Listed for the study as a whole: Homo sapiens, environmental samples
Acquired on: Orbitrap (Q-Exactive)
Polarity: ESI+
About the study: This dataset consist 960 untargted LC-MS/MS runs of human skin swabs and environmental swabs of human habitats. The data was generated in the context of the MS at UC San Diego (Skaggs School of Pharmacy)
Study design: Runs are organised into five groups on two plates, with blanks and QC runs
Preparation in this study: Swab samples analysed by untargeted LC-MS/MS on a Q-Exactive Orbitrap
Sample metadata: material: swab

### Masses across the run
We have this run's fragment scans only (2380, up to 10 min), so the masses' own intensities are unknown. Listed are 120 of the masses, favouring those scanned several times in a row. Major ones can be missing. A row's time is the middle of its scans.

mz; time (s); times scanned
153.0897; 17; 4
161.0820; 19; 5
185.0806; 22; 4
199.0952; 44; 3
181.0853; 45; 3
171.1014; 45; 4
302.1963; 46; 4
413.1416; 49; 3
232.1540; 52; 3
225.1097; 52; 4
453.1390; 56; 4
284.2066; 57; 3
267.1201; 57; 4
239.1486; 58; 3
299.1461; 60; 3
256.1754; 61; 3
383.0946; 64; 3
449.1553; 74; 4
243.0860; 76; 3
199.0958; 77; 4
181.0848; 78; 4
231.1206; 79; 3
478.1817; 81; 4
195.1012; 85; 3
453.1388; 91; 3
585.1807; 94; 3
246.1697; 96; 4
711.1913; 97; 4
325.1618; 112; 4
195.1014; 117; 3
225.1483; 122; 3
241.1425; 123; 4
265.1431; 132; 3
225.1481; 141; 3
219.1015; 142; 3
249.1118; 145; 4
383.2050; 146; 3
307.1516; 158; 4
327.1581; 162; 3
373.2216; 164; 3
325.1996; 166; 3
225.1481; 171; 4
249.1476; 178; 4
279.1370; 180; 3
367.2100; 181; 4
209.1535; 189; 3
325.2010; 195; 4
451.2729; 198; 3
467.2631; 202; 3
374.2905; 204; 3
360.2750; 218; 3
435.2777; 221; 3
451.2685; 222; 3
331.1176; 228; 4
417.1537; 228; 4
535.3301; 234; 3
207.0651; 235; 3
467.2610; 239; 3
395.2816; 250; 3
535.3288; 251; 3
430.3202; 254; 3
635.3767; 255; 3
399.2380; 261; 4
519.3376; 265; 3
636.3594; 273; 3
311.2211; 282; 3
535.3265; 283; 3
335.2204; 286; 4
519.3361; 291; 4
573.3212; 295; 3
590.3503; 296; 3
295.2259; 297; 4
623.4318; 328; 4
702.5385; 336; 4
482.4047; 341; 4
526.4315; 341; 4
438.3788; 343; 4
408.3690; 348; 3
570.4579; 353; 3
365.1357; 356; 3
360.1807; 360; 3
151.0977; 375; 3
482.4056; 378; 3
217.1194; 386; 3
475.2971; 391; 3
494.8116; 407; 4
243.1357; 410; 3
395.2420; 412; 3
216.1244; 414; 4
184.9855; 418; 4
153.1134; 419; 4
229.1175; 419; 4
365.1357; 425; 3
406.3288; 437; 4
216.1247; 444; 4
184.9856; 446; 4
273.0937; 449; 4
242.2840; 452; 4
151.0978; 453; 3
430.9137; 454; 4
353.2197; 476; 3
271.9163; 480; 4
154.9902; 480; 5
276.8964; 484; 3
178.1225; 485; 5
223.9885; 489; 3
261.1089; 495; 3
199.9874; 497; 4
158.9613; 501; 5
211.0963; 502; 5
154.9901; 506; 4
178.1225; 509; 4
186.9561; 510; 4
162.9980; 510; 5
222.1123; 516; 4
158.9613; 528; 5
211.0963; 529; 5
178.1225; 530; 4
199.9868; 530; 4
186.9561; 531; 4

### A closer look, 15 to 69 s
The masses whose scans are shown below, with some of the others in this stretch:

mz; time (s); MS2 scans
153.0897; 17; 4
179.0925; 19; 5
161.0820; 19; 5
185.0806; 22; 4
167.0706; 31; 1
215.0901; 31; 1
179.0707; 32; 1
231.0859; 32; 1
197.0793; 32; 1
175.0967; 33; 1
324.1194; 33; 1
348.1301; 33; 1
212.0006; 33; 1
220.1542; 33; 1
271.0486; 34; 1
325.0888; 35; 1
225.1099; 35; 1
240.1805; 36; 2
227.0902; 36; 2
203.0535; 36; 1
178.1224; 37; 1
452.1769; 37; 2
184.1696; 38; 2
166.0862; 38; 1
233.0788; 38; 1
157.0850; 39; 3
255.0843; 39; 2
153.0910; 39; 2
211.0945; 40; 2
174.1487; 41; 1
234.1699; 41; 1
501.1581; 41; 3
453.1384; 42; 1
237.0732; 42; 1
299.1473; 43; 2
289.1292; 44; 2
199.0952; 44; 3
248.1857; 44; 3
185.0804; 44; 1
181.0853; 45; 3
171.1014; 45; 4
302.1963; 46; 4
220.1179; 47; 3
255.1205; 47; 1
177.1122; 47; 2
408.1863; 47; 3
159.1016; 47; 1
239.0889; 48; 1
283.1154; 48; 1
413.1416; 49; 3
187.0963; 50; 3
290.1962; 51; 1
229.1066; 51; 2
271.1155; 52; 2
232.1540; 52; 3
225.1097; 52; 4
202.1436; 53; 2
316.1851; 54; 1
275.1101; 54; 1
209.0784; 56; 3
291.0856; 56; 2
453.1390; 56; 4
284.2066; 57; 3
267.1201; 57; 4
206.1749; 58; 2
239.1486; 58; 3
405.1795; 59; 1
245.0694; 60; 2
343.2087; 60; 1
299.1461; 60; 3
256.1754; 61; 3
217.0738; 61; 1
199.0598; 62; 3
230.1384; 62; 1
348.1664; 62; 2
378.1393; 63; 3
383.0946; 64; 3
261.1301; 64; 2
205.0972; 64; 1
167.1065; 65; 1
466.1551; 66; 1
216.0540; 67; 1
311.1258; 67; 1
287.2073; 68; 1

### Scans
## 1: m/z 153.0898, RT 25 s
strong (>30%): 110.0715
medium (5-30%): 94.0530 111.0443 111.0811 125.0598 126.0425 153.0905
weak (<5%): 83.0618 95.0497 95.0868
C9H13O2+; most likely C9H12O2 as [M+H]+. No structure assigned.

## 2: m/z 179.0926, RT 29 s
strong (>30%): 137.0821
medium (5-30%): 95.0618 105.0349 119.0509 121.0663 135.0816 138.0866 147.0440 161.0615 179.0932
Ion formula probably C8H11N4O+. A better scan would help confirm this.
Peak assignments:
137.0821 = C6H9N4+ (C2H2O lost)
179.0932 = precursor

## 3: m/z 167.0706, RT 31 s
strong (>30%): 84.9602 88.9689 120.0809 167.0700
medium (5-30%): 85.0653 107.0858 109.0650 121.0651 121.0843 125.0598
Precursor loses C2H2O to 125.0598, CH2O2 to 121.0651. By mass alone: 125.0598 C7H9O2+, 121.0651 C8H9O+, 109.0650 C7H9O+, 107.0858 C8H11+, 85.0653 C5H9O+.

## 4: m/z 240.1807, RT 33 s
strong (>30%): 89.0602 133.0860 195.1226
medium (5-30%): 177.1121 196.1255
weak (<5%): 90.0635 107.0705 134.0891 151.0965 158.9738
Likely 3,6,9,12-Tetraoxatetradecan-1-ol, CCOCCOCCOCCOCCO (C10H22O5, [M+NH4]+). Likely class: Organooxygen compounds.
Peak assignments:
89.0602 = C4H9O2+
107.0705 = C4H11O3+ (piece *OCCOCCO)
151.0965 = C6H15O4+ (piece *OCCOCCOCCO)
177.1121 = C8H17O4+
195.1226 = C8H19O5+ (C2H7N lost)
Candidates for C10H22O5 [M+NH4]+, with the chance of each:
3,6,9,12-Tetraoxatetradecan-1-ol, CCOCCOCCOCCOCCO (0.73)
not listed (0.27)

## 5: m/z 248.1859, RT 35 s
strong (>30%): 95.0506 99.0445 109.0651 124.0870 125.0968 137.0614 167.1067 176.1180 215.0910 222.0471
Ion formula probably C12H26NO4+. A better scan would help confirm this.

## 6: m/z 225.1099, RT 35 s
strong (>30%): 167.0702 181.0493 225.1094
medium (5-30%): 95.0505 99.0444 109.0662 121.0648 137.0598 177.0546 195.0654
By mass alone: 99.0444 C5H7O2+.

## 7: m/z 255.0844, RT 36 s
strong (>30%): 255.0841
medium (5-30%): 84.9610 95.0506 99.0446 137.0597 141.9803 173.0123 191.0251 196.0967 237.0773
Ion formula probably C10H16NaO6+. This ion alone may not settle the call.

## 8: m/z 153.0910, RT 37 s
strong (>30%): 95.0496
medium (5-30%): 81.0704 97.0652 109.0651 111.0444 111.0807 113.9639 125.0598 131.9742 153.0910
C9H13O2+; most likely C9H12O2 as [M+H]+. No structure assigned.
Peak assignments:
81.0704 = C6H9+ (C3H4O2 lost)
95.0496 = C6H7O+ (C3H6O lost)
97.0652 = C6H9O+ (C3H4O lost)
109.0651 = C7H9O+ (C2H4O lost)
111.0444 = C6H7O2+ (C3H6 lost)
111.0807 = C7H11O+ (C2H2O lost)
125.0598 = C7H9O2+ (C2H4 lost)

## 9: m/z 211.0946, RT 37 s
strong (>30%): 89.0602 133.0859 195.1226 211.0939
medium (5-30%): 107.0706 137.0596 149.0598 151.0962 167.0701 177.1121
Ion formula probably C9H16NaO4+. A better scan would help confirm this.
Peak assignments:
89.0602 = C4H9O2+ (C5H7NaO2 lost)
107.0706 = C4H11O3+ (C5H5NaO lost)
137.0596 = C8H9O2+
151.0962 = C6H15O4+ (C3HNa lost)
211.0939 = precursor

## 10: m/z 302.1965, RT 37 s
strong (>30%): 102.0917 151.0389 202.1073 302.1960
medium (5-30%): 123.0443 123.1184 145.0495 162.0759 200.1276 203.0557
Ion formula probably C15H28NO5+.
Peak assignments:
102.0917 = C5H12NO+
123.0443 = C7H7O2+
145.0495 = C6H9O4+ (C9H19NO lost)
151.0389 = C8H7O3+
162.0759 = C6H12NO4+ (C9H16O lost)
200.1276 = C10H18NO3+ (C5H10O2 lost)
202.1073 = C9H16NO4+ (C6H12O lost)
302.1960 = precursor
Candidates for C15H27NO5 [M+H]+, with the chance of each:
CC1(C)CC(O)CC(C)(C)N1CCOC(=O)CCC(=O)O (0.22)
CC1(C)CC(O)CC(C)(C)N1CCOC(=O)CCOC=O (0.08)
not listed (0.70)

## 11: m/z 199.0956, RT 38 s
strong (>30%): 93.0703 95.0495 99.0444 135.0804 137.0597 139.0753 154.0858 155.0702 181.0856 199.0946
Precursor loses H2O to 181.0856, C2H4O2 to 139.0753. By mass alone: 99.0444 C5H7O2+, 95.0495 C6H7O+, 93.0703 C7H9+.

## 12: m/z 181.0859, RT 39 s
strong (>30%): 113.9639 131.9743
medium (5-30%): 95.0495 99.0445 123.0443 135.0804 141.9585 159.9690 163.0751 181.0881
Ion formula probably C10H13O3+. Much of the strong signal is not assigned to this ion.

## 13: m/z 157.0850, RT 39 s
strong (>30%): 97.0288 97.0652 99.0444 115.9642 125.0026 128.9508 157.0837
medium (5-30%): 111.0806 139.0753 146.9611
Ion formula probably C8H13O3+. A better scan would help confirm this.
Peak assignments:
97.0288 = C5H5O2+ (C3H8O lost)
97.0652 = C6H9O+ (C2H4O2 lost)
99.0444 = C5H7O2+ (C3H6O lost)
111.0806 = C7H11O+ (CH2O2 lost)
139.0753 = C8H11O2+ (H2O lost)

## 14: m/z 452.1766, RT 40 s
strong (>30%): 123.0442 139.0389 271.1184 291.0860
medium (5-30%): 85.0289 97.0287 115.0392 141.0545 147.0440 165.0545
C18H30NO12+; most likely C18H26O12 as [M+NH4]+. No structure assigned.
Peak assignments:
85.0289 = C4H5O2+
97.0287 = C5H5O2+
115.0392 = C5H7O3+
123.0442 = C7H7O2+
139.0389 = C7H7O3+
141.0545 = C7H9O3+
147.0440 = C9H7O2+
165.0545 = C9H9O3+
271.1184 = C13H19O6+ (C5H11NO6 lost)
291.0860 = C15H15O6+

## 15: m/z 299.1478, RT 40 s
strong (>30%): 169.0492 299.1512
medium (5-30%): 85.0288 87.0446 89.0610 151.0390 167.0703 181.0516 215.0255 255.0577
Tentative formulas, best first: C15H23O6+, score 0.21. By mass alone: 87.0446 C4H7O2+, 85.0288 C4H5O2+.

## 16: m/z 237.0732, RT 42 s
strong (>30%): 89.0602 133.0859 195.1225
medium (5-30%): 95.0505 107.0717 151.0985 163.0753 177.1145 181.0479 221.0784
Ion formula probably C10H14NaO5+. This ion alone may not settle the call. Much of the strong signal is not assigned to this ion.

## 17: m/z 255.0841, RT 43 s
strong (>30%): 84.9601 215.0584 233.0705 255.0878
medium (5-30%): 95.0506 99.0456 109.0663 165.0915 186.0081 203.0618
Unassigned.

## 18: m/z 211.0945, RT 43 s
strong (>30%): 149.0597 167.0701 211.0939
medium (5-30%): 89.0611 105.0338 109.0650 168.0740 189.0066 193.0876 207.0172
Ion formula probably C9H16NaO4+. A better scan would help confirm this.

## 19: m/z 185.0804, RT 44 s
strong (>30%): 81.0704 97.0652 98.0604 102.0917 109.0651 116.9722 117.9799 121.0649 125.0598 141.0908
C9H13O4+; most likely C9H12O4 as [M+H]+. No structure assigned.
Peak assignments:
81.0704 = C6H9+ (C3H4O4 lost)
97.0652 = C6H9O+ (C3H4O3 lost)
109.0651 = C7H9O+ (C2H4O3 lost)
121.0649 = C8H9O+ (CH2O2 + H2O lost)
125.0598 = C7H9O2+ (C2H4O2 lost)
141.0908 = C8H13O2+ (CO2 lost)

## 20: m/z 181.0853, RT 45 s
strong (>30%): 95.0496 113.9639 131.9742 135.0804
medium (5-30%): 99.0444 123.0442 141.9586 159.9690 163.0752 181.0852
Ion formula probably C10H13O3+.
Peak assignments:
95.0496 = C6H7O+ (C4H6O2 lost)
99.0444 = C5H7O2+ (C5H6O lost)
123.0442 = C7H7O2+ (C3H6O lost)
163.0752 = C10H11O2+ (H2O lost)
181.0852 = precursor

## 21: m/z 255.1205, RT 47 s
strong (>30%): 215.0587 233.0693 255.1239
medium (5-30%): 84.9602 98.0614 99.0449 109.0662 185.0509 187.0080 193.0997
No annotation.

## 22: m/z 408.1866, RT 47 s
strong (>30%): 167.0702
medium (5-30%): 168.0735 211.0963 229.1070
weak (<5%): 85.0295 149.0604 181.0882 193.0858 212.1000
[M+NH4]+ of C17H26O10; a weak lead is COc1cc(CC(O)CO)cc(OC)c1OC1OC(CO)C(O)C(O)C1O or something close to it.
Peak assignments:
167.0702 = C9H11O3+
193.0858 = C11H13O3+
211.0963 = C11H15O4+ (C6H15NO6 lost)
229.1070 = C11H17O5+ (C6H13NO5 lost)

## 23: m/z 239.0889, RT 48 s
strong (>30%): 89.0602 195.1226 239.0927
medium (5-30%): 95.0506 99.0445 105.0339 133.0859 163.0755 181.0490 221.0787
Precursor loses H2O to 221.0787. By mass alone: 99.0445 C5H7O2+, 89.0602 C4H9O2+.

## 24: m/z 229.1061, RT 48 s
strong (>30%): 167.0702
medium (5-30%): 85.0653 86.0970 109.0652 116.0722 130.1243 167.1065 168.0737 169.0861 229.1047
By mass alone: 109.0652 C7H9O+, 86.0970 C5H12N+, 85.0653 C5H9O+.

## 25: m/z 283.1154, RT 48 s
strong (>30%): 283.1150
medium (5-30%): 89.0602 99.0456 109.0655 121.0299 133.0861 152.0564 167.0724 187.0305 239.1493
By mass alone: 109.0655 C7H9O+, 89.0602 C4H9O2+.

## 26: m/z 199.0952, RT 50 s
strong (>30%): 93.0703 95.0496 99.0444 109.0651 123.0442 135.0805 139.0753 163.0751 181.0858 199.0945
Precursor loses H2O to 181.0858, 2 H2O to 163.0751, C2H4O2 to 139.0753. By mass alone: 123.0442 C7H7O2+, 109.0651 C7H9O+, 99.0444 C5H7O2+, 95.0496 C6H7O+, 93.0703 C7H9+.

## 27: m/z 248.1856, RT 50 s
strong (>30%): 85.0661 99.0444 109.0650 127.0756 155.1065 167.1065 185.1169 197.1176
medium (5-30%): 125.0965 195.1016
C12H26NO4+; most likely C12H22O4 as [M+NH4]+. No structure assigned.
Peak assignments:
99.0444 = C5H7O2+
109.0650 = C7H9O+
127.0756 = C7H11O2+
155.1065 = C9H15O2+
167.1065 = C10H15O2+
185.1169 = C10H17O3+

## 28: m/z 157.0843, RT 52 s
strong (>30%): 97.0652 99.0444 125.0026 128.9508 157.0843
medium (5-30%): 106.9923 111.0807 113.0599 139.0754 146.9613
By mass alone: 113.0599 C6H9O2+, 111.0807 C7H11O+, 99.0444 C5H7O2+.

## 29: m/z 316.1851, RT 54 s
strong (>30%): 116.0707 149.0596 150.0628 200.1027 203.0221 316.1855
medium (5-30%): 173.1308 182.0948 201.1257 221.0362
By mass alone: 116.0707 C5H10NO2+.

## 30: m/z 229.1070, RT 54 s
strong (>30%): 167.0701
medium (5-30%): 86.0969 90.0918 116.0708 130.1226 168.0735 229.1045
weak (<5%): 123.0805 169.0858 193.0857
C11H17O5+; most likely C11H16O5 as [M+H]+. No structure assigned.
Peak assignments:
167.0701 = C9H11O3+ (C2H6O2 lost)
169.0858 = C9H13O3+ (C2H4O2 lost)
193.0857 = C11H13O3+ (2 H2O lost)

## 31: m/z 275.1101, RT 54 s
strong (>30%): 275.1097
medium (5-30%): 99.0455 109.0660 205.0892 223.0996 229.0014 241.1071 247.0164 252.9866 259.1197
Reads as calcium adduct ion (CaC10H23N2O2S+).

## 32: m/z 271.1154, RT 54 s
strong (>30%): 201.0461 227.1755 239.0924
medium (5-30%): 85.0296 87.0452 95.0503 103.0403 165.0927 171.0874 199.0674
By mass alone: 171.0874 C6H11N4O2+.

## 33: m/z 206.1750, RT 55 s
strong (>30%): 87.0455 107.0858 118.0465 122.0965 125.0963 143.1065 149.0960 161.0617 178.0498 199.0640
Ion formula probably C10H24NO3+. Much of the strong signal is not assigned to this ion.

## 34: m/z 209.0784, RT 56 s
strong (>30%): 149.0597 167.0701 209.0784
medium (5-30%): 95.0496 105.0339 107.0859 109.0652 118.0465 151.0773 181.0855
Ion formula probably C9H14NaO4+. A better scan would help confirm this.
Peak assignments:
95.0496 = C6H7O+ (C3H7NaO3 lost)
105.0339 = C7H5O+
107.0859 = C8H11+ (CH3NaO4 lost)
109.0652 = C7H9O+ (C2H5NaO3 lost)
149.0597 = C9H9O2+
167.0701 = C9H11O3+
209.0784 = precursor

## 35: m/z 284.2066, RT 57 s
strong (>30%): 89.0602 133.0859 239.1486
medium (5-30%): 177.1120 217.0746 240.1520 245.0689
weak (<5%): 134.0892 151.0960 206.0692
Tentatively 3,6,9,12,15-Pentaoxaheptadecan-1-ol, CCOCCOCCOCCOCCOCCO (C12H26O6, [M+NH4]+). Likely class: Organooxygen compounds.
Peak assignments:
89.0602 = C4H9O2+
151.0960 = C6H15O4+ (C6H15NO2 lost)
239.1486 = C10H23O6+ (C2H7N lost)
Candidates for C12H26O6 [M+NH4]+, with the chance of each:
3,6,9,12,15-Pentaoxaheptadecan-1-ol, CCOCCOCCOCCOCCOCCO (0.54)
not listed (0.46)

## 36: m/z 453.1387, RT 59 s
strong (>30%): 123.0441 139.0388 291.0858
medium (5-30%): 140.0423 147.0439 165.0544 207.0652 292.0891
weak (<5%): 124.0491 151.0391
[M+H]+ of C21H24O11; a weak lead is Catechin 7-O-glucopyranoside, OCC1OC(Oc2cc(O)c3c(c2)OC(c2ccc(O)c(O)c2)C(O)C3)C(O)C(O)C1O or something close to it. Likely class: Flavonoids.
Peak assignments:
123.0441 = C7H7O2+
139.0388 = C7H7O3+
147.0439 = C9H7O2+
151.0391 = C8H7O3+
165.0544 = C9H9O3+
207.0652 = C11H11O4+
291.0858 = C15H15O6+ (C6H10O5 lost)

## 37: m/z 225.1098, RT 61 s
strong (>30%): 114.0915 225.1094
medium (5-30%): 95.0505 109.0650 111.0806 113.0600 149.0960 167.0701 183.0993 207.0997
Ion formula probably C10H18NaO4+. Possibly formed in the source.

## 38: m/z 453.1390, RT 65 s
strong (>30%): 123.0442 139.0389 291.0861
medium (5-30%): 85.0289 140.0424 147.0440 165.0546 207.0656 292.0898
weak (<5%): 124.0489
[M+H]+ of C21H24O11; a weak lead is Catechin 7-O-glucopyranoside, OCC1OC(Oc2cc(O)c3c(c2)OC(c2ccc(O)c(O)c2)C(O)C3)C(O)C(O)C1O or something close to it. Likely class: Flavonoids.
Peak assignments:
85.0289 = C4H5O2+
123.0442 = C7H7O2+
139.0389 = C7H7O3+
147.0440 = C9H7O2+
165.0546 = C9H9O3+
207.0656 = C11H11O4+
291.0861 = C15H15O6+ (C6H10O5 lost)

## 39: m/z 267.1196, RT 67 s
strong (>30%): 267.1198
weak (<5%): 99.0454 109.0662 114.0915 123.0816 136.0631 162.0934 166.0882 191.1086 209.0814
Unassigned.

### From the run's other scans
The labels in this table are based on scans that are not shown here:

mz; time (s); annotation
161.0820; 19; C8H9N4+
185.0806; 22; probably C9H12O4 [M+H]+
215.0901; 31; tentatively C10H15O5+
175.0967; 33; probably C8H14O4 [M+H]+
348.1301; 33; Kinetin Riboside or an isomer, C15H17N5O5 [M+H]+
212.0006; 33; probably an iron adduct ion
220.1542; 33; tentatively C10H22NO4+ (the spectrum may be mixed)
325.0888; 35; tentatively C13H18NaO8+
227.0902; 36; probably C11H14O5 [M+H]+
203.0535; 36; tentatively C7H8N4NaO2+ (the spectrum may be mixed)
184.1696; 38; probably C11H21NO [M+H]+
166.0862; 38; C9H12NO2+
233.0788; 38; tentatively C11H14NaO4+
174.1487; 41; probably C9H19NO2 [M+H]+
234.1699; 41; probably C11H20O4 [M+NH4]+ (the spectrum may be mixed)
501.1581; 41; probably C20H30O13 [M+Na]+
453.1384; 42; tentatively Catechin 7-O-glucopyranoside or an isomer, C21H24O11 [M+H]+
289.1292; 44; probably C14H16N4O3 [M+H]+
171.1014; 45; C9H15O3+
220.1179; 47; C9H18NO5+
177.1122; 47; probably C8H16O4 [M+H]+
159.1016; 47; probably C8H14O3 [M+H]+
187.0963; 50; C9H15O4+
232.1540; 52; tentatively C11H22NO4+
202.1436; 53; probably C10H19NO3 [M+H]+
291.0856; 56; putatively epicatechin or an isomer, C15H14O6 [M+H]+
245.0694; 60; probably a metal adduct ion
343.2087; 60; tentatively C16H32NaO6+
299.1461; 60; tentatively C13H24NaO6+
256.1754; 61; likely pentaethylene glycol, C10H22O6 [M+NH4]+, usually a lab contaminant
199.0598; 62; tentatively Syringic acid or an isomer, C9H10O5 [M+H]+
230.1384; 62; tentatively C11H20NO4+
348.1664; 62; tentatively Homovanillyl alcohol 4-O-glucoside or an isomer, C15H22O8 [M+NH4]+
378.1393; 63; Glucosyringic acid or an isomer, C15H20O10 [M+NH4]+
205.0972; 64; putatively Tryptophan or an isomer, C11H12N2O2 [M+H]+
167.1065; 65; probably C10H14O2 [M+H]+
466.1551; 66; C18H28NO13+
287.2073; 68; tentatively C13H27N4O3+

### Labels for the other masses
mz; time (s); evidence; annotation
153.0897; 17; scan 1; probably C9H12O2 [M+H]+
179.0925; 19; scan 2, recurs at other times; tentatively C8H11N4O+ (perhaps background, or a peak's tail)
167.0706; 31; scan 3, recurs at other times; unassigned (perhaps background, or a peak's tail)
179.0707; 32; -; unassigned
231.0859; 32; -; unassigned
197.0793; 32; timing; probably [M+Na]+ of the molecule that gives 175.0967 (C8H14O4)
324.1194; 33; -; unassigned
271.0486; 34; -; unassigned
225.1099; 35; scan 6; unassigned
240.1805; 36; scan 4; likely 3,6,9,12-Tetraoxatetradecan-1-ol, C10H22O5 [M+NH4]+, usually a lab contaminant
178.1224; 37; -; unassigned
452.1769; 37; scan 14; probably C18H26O12 [M+NH4]+
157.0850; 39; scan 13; tentatively C8H13O3+
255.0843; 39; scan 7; tentatively C10H16NaO6+
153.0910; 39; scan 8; probably C9H12O2 [M+H]+
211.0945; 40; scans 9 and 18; tentatively C9H16NaO4+
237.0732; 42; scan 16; tentatively C10H14NaO5+ (the spectrum may be mixed)
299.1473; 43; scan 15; unassigned
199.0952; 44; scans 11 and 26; unassigned
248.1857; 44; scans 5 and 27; probably C12H22O4 [M+NH4]+
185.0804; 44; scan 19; probably C9H12O4 [M+H]+
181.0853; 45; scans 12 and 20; tentatively C10H13O3+ (the spectrum may be mixed)
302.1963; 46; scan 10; tentatively C15H28NO5+
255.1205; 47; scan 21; unassigned
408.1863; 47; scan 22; tentatively COc1cc(CC(O)CO)cc(OC)c1OC1OC(CO)C(O)C(O)C1O or an isomer, C17H26O10 [M+NH4]+
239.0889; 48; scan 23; unassigned
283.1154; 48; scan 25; unassigned
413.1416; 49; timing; probably [M+Na]+ of the molecule that gives 408.1863 (tentatively COc1cc(CC(O)CO)cc(OC)c1OC1OC(CO)C(O)C(O)C1O or an isomer)
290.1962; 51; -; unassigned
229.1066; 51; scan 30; probably C11H16O5 [M+H]+
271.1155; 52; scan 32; unassigned
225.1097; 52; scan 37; tentatively C10H18NaO4+
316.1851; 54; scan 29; unassigned
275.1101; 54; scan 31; probably a calcium adduct ion
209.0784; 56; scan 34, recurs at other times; tentatively C9H14NaO4+ (perhaps background, or a peak's tail)
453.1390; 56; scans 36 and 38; tentatively Catechin 7-O-glucopyranoside or an isomer, C21H24O11 [M+H]+
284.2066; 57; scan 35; tentatively 3,6,9,12,15-Pentaoxaheptadecan-1-ol, C12H26O6 [M+NH4]+, usually a lab contaminant
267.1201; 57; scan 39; unassigned
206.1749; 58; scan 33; tentatively C10H24NO3+ (the spectrum may be mixed)
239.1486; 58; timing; probably [M+H]+ of the molecule that gives 256.1754 (likely pentaethylene glycol), usually a lab contaminant
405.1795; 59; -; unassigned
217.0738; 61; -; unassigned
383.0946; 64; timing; probably [M+Na]+ of the molecule that gives 378.1393 (Glucosyringic acid or an isomer)
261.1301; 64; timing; probably [M+Na]+ of the molecule that gives 256.1754 (likely pentaethylene glycol), usually a lab contaminant
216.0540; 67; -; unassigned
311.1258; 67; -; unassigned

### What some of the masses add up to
- At 33 s, 2 masses probably come from one molecule, C8H14O4: 175.0967 [M+H]+ and 197.0793 [M+Na]+.
- At 47 s, 2 masses probably come from one molecule, tentatively COc1cc(CC(O)CO)cc(OC)c1OC1OC(CO)C(O)C(O)C1O or an isomer (C17H26O10): 408.1863 [M+NH4]+ and 413.1416 [M+Na]+.
- At 61 s, 3 masses probably come from one molecule, likely pentaethylene glycol (C10H22O6), usually a lab contaminant: 256.1754 [M+NH4]+, 239.1486 [M+H]+ and 261.1301 [M+Na]+.
- At 63 s, 2 masses probably come from one molecule, Glucosyringic acid or an isomer (C15H20O10): 378.1393 [M+NH4]+ and 383.0946 [M+Na]+.